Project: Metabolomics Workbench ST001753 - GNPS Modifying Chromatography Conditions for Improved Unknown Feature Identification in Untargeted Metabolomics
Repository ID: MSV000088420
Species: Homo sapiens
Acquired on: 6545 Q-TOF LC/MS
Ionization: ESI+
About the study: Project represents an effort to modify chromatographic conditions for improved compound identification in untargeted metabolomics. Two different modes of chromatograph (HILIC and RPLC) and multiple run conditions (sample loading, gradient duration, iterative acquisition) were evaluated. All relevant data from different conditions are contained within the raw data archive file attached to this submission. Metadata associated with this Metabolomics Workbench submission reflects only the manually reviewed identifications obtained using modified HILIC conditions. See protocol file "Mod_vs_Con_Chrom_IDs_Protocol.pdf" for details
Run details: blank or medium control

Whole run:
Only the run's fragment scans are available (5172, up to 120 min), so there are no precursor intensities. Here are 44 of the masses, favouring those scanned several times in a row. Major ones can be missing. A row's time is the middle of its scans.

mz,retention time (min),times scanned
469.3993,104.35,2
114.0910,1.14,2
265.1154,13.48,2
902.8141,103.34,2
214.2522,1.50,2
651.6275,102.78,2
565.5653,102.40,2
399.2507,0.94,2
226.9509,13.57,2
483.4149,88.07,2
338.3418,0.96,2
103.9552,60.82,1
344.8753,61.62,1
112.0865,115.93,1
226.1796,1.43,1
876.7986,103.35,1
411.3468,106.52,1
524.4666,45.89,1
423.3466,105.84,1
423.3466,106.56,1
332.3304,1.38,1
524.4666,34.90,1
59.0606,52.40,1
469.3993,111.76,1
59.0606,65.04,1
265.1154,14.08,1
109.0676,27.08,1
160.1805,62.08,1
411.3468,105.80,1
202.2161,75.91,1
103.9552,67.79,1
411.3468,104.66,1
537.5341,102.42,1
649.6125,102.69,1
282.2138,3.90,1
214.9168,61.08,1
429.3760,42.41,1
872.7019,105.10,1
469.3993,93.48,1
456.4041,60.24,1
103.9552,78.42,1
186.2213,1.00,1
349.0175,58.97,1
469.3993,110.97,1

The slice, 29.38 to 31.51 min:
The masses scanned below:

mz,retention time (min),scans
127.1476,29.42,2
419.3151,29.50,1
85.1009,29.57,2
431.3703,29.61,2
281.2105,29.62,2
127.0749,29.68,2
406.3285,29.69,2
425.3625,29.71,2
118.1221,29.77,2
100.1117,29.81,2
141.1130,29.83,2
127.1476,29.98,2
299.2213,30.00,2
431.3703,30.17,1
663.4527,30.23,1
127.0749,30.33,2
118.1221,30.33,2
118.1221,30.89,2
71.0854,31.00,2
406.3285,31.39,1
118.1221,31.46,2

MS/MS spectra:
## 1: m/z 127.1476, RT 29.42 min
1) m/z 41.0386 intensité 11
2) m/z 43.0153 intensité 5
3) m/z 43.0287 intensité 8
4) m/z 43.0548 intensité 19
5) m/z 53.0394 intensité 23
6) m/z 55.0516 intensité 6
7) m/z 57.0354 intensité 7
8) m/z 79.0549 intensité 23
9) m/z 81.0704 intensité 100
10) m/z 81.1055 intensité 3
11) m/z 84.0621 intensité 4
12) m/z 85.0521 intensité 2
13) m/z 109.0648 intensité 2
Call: Ion formula C9H19+; adduct and structure open. Much of the strong signal is not assigned to this ion.

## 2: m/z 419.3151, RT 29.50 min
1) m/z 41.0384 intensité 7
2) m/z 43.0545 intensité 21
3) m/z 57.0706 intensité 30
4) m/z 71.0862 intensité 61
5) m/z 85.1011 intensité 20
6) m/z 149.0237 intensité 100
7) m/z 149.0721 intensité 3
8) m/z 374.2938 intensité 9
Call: [M+H]+ of Bis(3,5,5-trimethylhexyl) phthalate (C26H42O4); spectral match. CC(CCOC(=O)c1ccccc1C(=O)OCCC(C)CC(C)(C)C)CC(C)(C)C The spectrum does not separate it from Maxacalcitol (C=C1C(=CC=C2CCCC3(C)C2CCC3C(C)OCCC(C)(C)O)CC(O)CC1O).
Peaks: 41.0384: C3H5+; 43.0545: C3H7+; 57.0706: C4H9+; 71.0862: C5H11+; 85.1011: C6H13+; 149.0237: C8H5O3+

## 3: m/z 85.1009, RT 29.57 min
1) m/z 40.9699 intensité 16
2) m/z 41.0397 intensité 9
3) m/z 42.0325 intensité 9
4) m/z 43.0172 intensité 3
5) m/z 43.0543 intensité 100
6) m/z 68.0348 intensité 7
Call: Ion formula C6H13+; adduct and structure open.
Peaks: 41.0397: C3H5+ loss of C3H8; 43.0543: C3H7+ loss of C3H6

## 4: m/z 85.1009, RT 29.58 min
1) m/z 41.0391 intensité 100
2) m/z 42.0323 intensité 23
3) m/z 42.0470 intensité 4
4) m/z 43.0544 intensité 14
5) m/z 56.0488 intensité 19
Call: Ion formula C6H13+; adduct and structure open.
Candidates for C6H12 [M+H]+, with the chance of each: 4-Methyl-1-pentene, C=CCC(C)C, p=0.15; other, p=0.85
Peaks: 41.0391: C3H5+ loss of C3H8; 43.0544: C3H7+ loss of C3H6

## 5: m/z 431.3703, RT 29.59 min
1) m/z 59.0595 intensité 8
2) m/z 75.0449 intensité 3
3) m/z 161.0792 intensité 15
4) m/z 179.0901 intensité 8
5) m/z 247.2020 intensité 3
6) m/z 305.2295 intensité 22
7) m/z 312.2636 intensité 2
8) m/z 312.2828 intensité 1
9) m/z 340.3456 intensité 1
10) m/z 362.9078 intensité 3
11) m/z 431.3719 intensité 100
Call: Fragments with one fitting formula: 75.0449 C3H7O2+, 59.0595 C2H7N2+. No confident formula. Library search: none.

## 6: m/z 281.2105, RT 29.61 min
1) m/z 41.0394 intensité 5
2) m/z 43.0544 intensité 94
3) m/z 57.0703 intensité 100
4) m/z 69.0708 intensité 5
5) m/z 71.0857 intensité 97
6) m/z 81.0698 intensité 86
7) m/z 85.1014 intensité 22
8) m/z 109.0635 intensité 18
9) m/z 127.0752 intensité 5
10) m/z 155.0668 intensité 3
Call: Ion formula C17H29O3+; adduct and structure open.
Peaks: 41.0394: C3H5+; 43.0544: C3H7+; 57.0703: C4H9+; 69.0708: C5H9+; 71.0857: C5H11+; 81.0698: C6H9+; 85.1014: C6H13+; 127.0752: C7H11O2+

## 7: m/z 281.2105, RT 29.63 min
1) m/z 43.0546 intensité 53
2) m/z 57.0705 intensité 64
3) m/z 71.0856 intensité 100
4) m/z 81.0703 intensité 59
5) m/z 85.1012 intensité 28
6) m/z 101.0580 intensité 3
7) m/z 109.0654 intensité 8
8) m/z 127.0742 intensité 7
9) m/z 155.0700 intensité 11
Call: Ion formula C17H29O3+; adduct and structure open.
Peaks: 43.0546: C3H7+; 57.0705: C4H9+; 71.0856: C5H11+; 81.0703: C6H9+; 85.1012: C6H13+; 109.0654: C7H9O+; 155.0700: C8H11O3+

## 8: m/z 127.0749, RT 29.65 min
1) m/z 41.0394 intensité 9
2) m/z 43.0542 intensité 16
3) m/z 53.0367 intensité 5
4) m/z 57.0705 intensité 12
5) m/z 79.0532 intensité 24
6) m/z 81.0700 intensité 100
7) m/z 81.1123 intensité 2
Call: Ion formula C7H11O2+; adduct and structure open.
Peaks: 41.0394: C3H5+ loss of C4H6O2; 43.0542: C3H7+ loss of C4H4O2; 57.0705: C4H9+ loss of C3H2O2; 79.0532: C6H7+ loss of CH4O2; 81.0700: C6H9+ loss of CH2O2

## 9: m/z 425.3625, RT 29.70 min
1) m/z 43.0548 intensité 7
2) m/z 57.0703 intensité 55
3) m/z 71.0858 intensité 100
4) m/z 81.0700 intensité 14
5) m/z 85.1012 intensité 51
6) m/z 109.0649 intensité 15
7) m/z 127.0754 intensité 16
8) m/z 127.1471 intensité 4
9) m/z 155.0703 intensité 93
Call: C26H48O4, seen as [M+H]+. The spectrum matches DINCH, CC(C)CCCCCCOC(=O)C1CCCCC1C(=O)OCCCCCCC(C)C (MSI level 2). No standard was run, so an isomer is possible.
Peaks: 57.0703: C4H9+; 71.0858: C5H11+; 81.0700: C6H9+; 85.1012: C6H13+; 109.0649: C7H9O+; 127.0754: C7H11O2+; 127.1471: C9H19+; 155.0703: C8H11O3+

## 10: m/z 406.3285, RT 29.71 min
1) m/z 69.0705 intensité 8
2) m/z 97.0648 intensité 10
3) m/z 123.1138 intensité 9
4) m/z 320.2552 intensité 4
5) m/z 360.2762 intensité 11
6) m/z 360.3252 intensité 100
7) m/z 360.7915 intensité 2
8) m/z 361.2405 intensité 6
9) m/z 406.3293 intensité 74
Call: Losses from the precursor: CH2O2 to 360.3252. Formula candidates: C25H44NO3+ 0.57. Top candidate: [M+H]+ of C25H43NO3. If C25H44NO3+: fragments: 360.3252 C24H42NO+, 97.0648 C6H9O+, 69.0705 C5H9+. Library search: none.

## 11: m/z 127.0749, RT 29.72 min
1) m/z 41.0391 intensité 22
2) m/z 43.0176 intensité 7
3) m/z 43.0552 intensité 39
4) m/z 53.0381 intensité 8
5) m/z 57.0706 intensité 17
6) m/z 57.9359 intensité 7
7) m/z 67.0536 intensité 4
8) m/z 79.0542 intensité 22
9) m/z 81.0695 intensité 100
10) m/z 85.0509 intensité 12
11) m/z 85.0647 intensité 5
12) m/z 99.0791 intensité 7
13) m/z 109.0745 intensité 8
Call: Ion formula C7H11O2+; adduct and structure open.
Peaks: 41.0391: C3H5+ loss of C4H6O2; 43.0176: C2H3O+ loss of C5H8O; 43.0552: C3H7+ loss of C4H4O2; 53.0381: C4H5+ loss of C3H6O2; 57.0706: C4H9+ loss of C3H2O2; 67.0536: C5H7+ loss of C2H4O2; 79.0542: C6H7+ loss of CH4O2; 81.0695: C6H9+ loss of CH2O2; 85.0647: C5H9O+ loss of C2H2O

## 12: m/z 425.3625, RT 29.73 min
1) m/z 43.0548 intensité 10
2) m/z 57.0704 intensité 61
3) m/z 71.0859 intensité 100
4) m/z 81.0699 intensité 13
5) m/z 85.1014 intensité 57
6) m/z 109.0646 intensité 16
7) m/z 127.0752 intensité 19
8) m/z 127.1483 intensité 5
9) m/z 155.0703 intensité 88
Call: DINCH, C26H48O4, [M+H]+, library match (level 2). SMILES CC(C)CCCCCCOC(=O)C1CCCCC1C(=O)OCCCCCCC(C)C.
Peaks: 57.0704: C4H9+; 71.0859: C5H11+; 81.0699: C6H9+; 85.1014: C6H13+; 109.0646: C7H9O+; 127.0752: C7H11O2+; 127.1483: C9H19+; 155.0703: C8H11O3+

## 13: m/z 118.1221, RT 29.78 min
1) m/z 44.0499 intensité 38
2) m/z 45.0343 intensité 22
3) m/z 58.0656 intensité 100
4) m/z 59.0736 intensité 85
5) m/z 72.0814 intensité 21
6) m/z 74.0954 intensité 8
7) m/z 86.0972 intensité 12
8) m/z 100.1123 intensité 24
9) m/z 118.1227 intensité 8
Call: [M+H]+ of C6H15NO, probably N,N-Diethylethanolamine, CCN(CC)CCO.
Candidates for C6H15NO [M+H]+, with the chance of each: N,N-Diethylethanolamine, CCN(CC)CCO, p=0.80; other, p=0.20
Peaks: 44.0499: C2H6N+ loss of C4H10O; 45.0343: C2H5O+ loss of C4H11N; 58.0656: C3H8N+ loss of C3H8O; 72.0814: C4H10N+ loss of C2H6O; 74.0954: C4H12N+ loss of C2H4O; 86.0972: C5H12N+ loss of CH4O; 100.1123: C6H14N+ loss of H2O; 118.1227: C6H16NO+ precursor

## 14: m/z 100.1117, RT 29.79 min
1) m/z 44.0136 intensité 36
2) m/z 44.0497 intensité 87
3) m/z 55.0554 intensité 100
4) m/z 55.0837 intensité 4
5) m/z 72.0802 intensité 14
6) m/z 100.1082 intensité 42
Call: Likely formula C6H13N ([M+H]+, ion C6H14N+).
Peaks: 44.0497: C2H6N+ loss of C4H8; 55.0554: C4H7+ loss of C2H7N; 72.0802: C4H10N+ loss of C2H4

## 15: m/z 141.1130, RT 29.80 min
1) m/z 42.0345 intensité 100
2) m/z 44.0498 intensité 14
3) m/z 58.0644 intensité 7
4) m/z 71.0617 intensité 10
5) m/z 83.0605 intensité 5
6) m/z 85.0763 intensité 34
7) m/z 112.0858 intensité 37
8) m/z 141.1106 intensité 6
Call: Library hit: Methenamine; C6H12N4; [M+H]+; C1N2CN3CN1CN(C2)C3. Regioisomers cannot be ruled out by MS2.
Peaks: 42.0345: C2H4N+ loss of C4H9N3; 44.0498: C2H6N+ loss of C4H7N3; 58.0644: C3H8N+ loss of C3H5N3; 83.0605: C4H7N2+ loss of C2H6N2; 85.0763: C4H9N2+ loss of C2H4N2

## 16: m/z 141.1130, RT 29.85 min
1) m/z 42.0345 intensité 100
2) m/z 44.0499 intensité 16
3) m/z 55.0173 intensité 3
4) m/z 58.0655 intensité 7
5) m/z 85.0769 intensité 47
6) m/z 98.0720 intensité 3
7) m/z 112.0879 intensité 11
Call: [M+H]+ of Methenamine (C6H12N4); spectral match. C1N2CN3CN1CN(C2)C3 Regioisomers cannot be ruled out by MS2.
Peaks: 42.0345: C2H4N+ loss of C4H9N3; 44.0499: C2H6N+ loss of C4H7N3; 58.0655: C3H8N+ loss of C3H5N3; 85.0769: C4H9N2+ loss of C2H4N2; 98.0720: C4H8N3+ loss of C2H5N; 112.0879: C5H10N3+ loss of CH3N

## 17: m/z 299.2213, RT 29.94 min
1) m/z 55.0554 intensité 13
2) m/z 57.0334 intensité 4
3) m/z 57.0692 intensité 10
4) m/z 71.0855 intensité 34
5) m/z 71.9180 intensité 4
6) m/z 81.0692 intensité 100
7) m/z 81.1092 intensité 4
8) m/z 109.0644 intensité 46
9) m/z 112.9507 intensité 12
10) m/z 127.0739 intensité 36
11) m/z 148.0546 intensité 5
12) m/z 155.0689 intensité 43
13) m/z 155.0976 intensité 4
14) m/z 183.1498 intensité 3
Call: Ion formula probably C17H31O4+. This spectrum alone may not be enough to confirm it.
Peaks: 55.0554: C4H7+; 57.0692: C4H9+; 71.0855: C5H11+; 81.0692: C6H9+; 109.0644: C7H9O+

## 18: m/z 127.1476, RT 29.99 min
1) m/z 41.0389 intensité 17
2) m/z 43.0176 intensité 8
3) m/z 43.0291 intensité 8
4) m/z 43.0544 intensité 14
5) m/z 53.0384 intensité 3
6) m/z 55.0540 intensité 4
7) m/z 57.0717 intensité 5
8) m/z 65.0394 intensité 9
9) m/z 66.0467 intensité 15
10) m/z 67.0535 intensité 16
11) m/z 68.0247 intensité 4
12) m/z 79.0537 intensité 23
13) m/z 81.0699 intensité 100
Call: Ion formula C9H19+; adduct and structure open. Much of the strong signal is not assigned to this ion.

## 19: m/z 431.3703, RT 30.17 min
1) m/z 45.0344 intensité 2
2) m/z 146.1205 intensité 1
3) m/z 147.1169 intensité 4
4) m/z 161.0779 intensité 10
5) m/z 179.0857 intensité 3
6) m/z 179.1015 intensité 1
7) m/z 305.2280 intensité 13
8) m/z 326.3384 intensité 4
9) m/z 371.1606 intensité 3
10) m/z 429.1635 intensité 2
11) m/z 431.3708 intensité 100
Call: Fragments with one fitting formula: 147.1169 C11H15+, 45.0344 C2H5O+. No confident formula. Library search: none.

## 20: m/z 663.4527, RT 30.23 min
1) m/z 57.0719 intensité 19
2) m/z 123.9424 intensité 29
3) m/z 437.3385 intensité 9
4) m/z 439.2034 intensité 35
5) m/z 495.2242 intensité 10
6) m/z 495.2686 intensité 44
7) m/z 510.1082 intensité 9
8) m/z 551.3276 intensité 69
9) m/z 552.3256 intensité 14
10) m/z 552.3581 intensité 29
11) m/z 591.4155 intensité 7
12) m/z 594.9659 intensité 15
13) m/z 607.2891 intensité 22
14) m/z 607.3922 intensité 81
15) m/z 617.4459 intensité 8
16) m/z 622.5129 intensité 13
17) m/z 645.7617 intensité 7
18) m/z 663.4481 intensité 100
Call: Losses from the precursor: C4H8 to 607.3922. No confident formula. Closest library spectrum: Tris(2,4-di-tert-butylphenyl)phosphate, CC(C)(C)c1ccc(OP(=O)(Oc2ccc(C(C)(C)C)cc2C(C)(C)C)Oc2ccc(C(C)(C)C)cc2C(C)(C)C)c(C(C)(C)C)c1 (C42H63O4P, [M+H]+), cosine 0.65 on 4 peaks; too weak to name it.

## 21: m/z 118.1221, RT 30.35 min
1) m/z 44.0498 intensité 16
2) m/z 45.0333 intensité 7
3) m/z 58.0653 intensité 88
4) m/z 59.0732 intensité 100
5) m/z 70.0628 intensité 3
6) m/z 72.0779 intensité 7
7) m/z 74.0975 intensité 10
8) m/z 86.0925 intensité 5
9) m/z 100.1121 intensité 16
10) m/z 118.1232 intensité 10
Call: [M+H]+ of C6H15NO, probably N,N-Diethylethanolamine, CCN(CC)CCO. Likely class: Organonitrogen compounds.
Candidates for C6H15NO [M+H]+, with the chance of each: N,N-Diethylethanolamine, CCN(CC)CCO, p=0.80; other, p=0.20
Peaks: 44.0498: C2H6N+ loss of C4H10O; 45.0333: C2H5O+ loss of C4H11N; 58.0653: C3H8N+ loss of C3H8O; 74.0975: C4H12N+ loss of C2H4O; 100.1121: C6H14N+ loss of H2O; 118.1232: C6H16NO+ precursor

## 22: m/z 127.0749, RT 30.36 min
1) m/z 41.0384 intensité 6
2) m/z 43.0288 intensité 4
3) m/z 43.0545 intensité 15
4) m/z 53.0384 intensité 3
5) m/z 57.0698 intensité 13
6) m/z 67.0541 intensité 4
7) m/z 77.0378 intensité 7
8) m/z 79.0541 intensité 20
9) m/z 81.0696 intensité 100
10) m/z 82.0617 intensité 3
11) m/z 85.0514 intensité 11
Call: Likely formula C7H10O2 ([M+H]+, ion C7H11O2+).
Peaks: 41.0384: C3H5+ loss of C4H6O2; 43.0545: C3H7+ loss of C4H4O2; 57.0698: C4H9+ loss of C3H2O2; 67.0541: C5H7+ loss of C2H4O2; 77.0378: C6H5+; 79.0541: C6H7+ loss of CH4O2; 81.0696: C6H9+ loss of CH2O2

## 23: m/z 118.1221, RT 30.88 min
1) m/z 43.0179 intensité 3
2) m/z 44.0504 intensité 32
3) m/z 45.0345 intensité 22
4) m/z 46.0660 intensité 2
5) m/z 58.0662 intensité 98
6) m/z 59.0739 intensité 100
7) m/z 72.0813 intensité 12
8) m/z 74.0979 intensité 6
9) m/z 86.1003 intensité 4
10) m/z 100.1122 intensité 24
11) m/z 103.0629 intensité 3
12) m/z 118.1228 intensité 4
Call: [M+H]+ of C6H15NO, probably N,N-Diethylethanolamine, CCN(CC)CCO. Likely class: Organonitrogen compounds.
Candidates for C6H15NO [M+H]+, with the chance of each: N,N-Diethylethanolamine, CCN(CC)CCO, p=0.80; other, p=0.20
Peaks: 44.0504: C2H6N+ loss of C4H10O; 45.0345: C2H5O+ loss of C4H11N; 58.0662: C3H8N+ loss of C3H8O; 72.0813: C4H10N+ loss of C2H6O; 100.1122: C6H14N+ loss of H2O; 118.1228: C6H16NO+ precursor

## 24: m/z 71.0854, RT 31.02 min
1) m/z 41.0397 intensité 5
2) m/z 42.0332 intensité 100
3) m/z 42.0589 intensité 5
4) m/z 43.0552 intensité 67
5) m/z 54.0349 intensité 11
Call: Ion formula C5H11+; adduct and structure open. Much of the strong signal is not assigned to this ion.

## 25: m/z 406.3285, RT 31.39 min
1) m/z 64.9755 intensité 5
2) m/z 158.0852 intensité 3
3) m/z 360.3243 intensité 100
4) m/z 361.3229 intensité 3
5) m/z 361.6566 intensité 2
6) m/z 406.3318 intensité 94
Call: Losses from the precursor: CH2O2 to 360.3243. Formula candidates: C25H44NO3+ 0.55. Top candidate: [M+H]+ of C25H43NO3. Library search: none.

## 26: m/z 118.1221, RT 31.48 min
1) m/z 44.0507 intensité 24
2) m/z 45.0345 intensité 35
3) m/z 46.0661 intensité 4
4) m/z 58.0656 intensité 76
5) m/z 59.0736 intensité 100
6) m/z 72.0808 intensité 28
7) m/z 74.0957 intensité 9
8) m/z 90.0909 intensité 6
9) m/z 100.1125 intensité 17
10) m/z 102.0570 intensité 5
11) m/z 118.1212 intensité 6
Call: [M+H]+ of C6H15NO, probably N,N-Diethylethanolamine, CCN(CC)CCO. Likely class: Organonitrogen compounds.
Candidates for C6H15NO [M+H]+, with the chance of each: N,N-Diethylethanolamine, CCN(CC)CCO, p=0.80; other, p=0.20
Peaks: 45.0345: C2H5O+ loss of C4H11N; 58.0656: C3H8N+ loss of C3H8O; 72.0808: C4H10N+ loss of C2H6O; 74.0957: C4H12N+ loss of C2H4O; 90.0909: C4H12NO+ loss of C2H4; 100.1125: C6H14N+ loss of H2O

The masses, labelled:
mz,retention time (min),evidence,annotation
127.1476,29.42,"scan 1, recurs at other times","probably C9H19+ (the spectrum may be mixed) (perhaps background, or a peak's tail)"
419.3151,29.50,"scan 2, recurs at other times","putatively Bis(3,5,5-trimethylhexyl) phthalate or an isomer, C26H42O4 [M+H]+, usually a lab contaminant (perhaps background, or a peak's tail)"
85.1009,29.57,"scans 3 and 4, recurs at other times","C6H13+ (perhaps background, or a peak's tail)"
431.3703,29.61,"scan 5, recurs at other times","unlabelled (perhaps background, or a peak's tail)"
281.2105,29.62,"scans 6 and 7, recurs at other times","C17H29O3+ (perhaps background, or a peak's tail)"
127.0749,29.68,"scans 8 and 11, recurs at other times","C7H11O2+ (perhaps background, or a peak's tail)"
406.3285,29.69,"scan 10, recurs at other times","unlabelled (perhaps background, or a peak's tail)"
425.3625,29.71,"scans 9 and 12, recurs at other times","putatively DINCH, C26H48O4 [M+H]+, usually a lab contaminant (perhaps background, or a peak's tail)"
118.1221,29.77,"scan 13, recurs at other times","likely N,N-Diethylethanolamine, C6H15NO [M+H]+, usually a lab contaminant (perhaps background, or a peak's tail)"
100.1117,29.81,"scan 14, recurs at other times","probably C6H13N [M+H]+ (perhaps background, or a peak's tail)"
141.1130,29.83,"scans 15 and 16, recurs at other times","putatively Methenamine, C6H12N4 [M+H]+, usually a lab contaminant (perhaps background, or a peak's tail)"
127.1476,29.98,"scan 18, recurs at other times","probably C9H19+ (the spectrum may be mixed) (perhaps background, or a peak's tail)"
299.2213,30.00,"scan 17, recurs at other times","tentatively C17H31O4+ (perhaps background, or a peak's tail)"
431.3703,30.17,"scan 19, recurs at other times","unlabelled (perhaps background, or a peak's tail)"
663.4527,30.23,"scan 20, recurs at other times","unlabelled (perhaps background, or a peak's tail)"
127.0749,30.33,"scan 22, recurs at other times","probably C7H10O2 [M+H]+ (perhaps background, or a peak's tail)"
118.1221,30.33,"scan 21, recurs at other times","likely N,N-Diethylethanolamine, C6H15NO [M+H]+, usually a lab contaminant (perhaps background, or a peak's tail)"
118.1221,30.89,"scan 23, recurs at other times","likely N,N-Diethylethanolamine, C6H15NO [M+H]+, usually a lab contaminant (perhaps background, or a peak's tail)"
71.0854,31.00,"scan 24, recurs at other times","probably C5H11+ (the spectrum may be mixed) (perhaps background, or a peak's tail)"
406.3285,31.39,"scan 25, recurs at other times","unlabelled (perhaps background, or a peak's tail)"
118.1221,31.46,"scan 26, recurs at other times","likely N,N-Diethylethanolamine, C6H15NO [M+H]+, usually a lab contaminant (perhaps background, or a peak's tail)"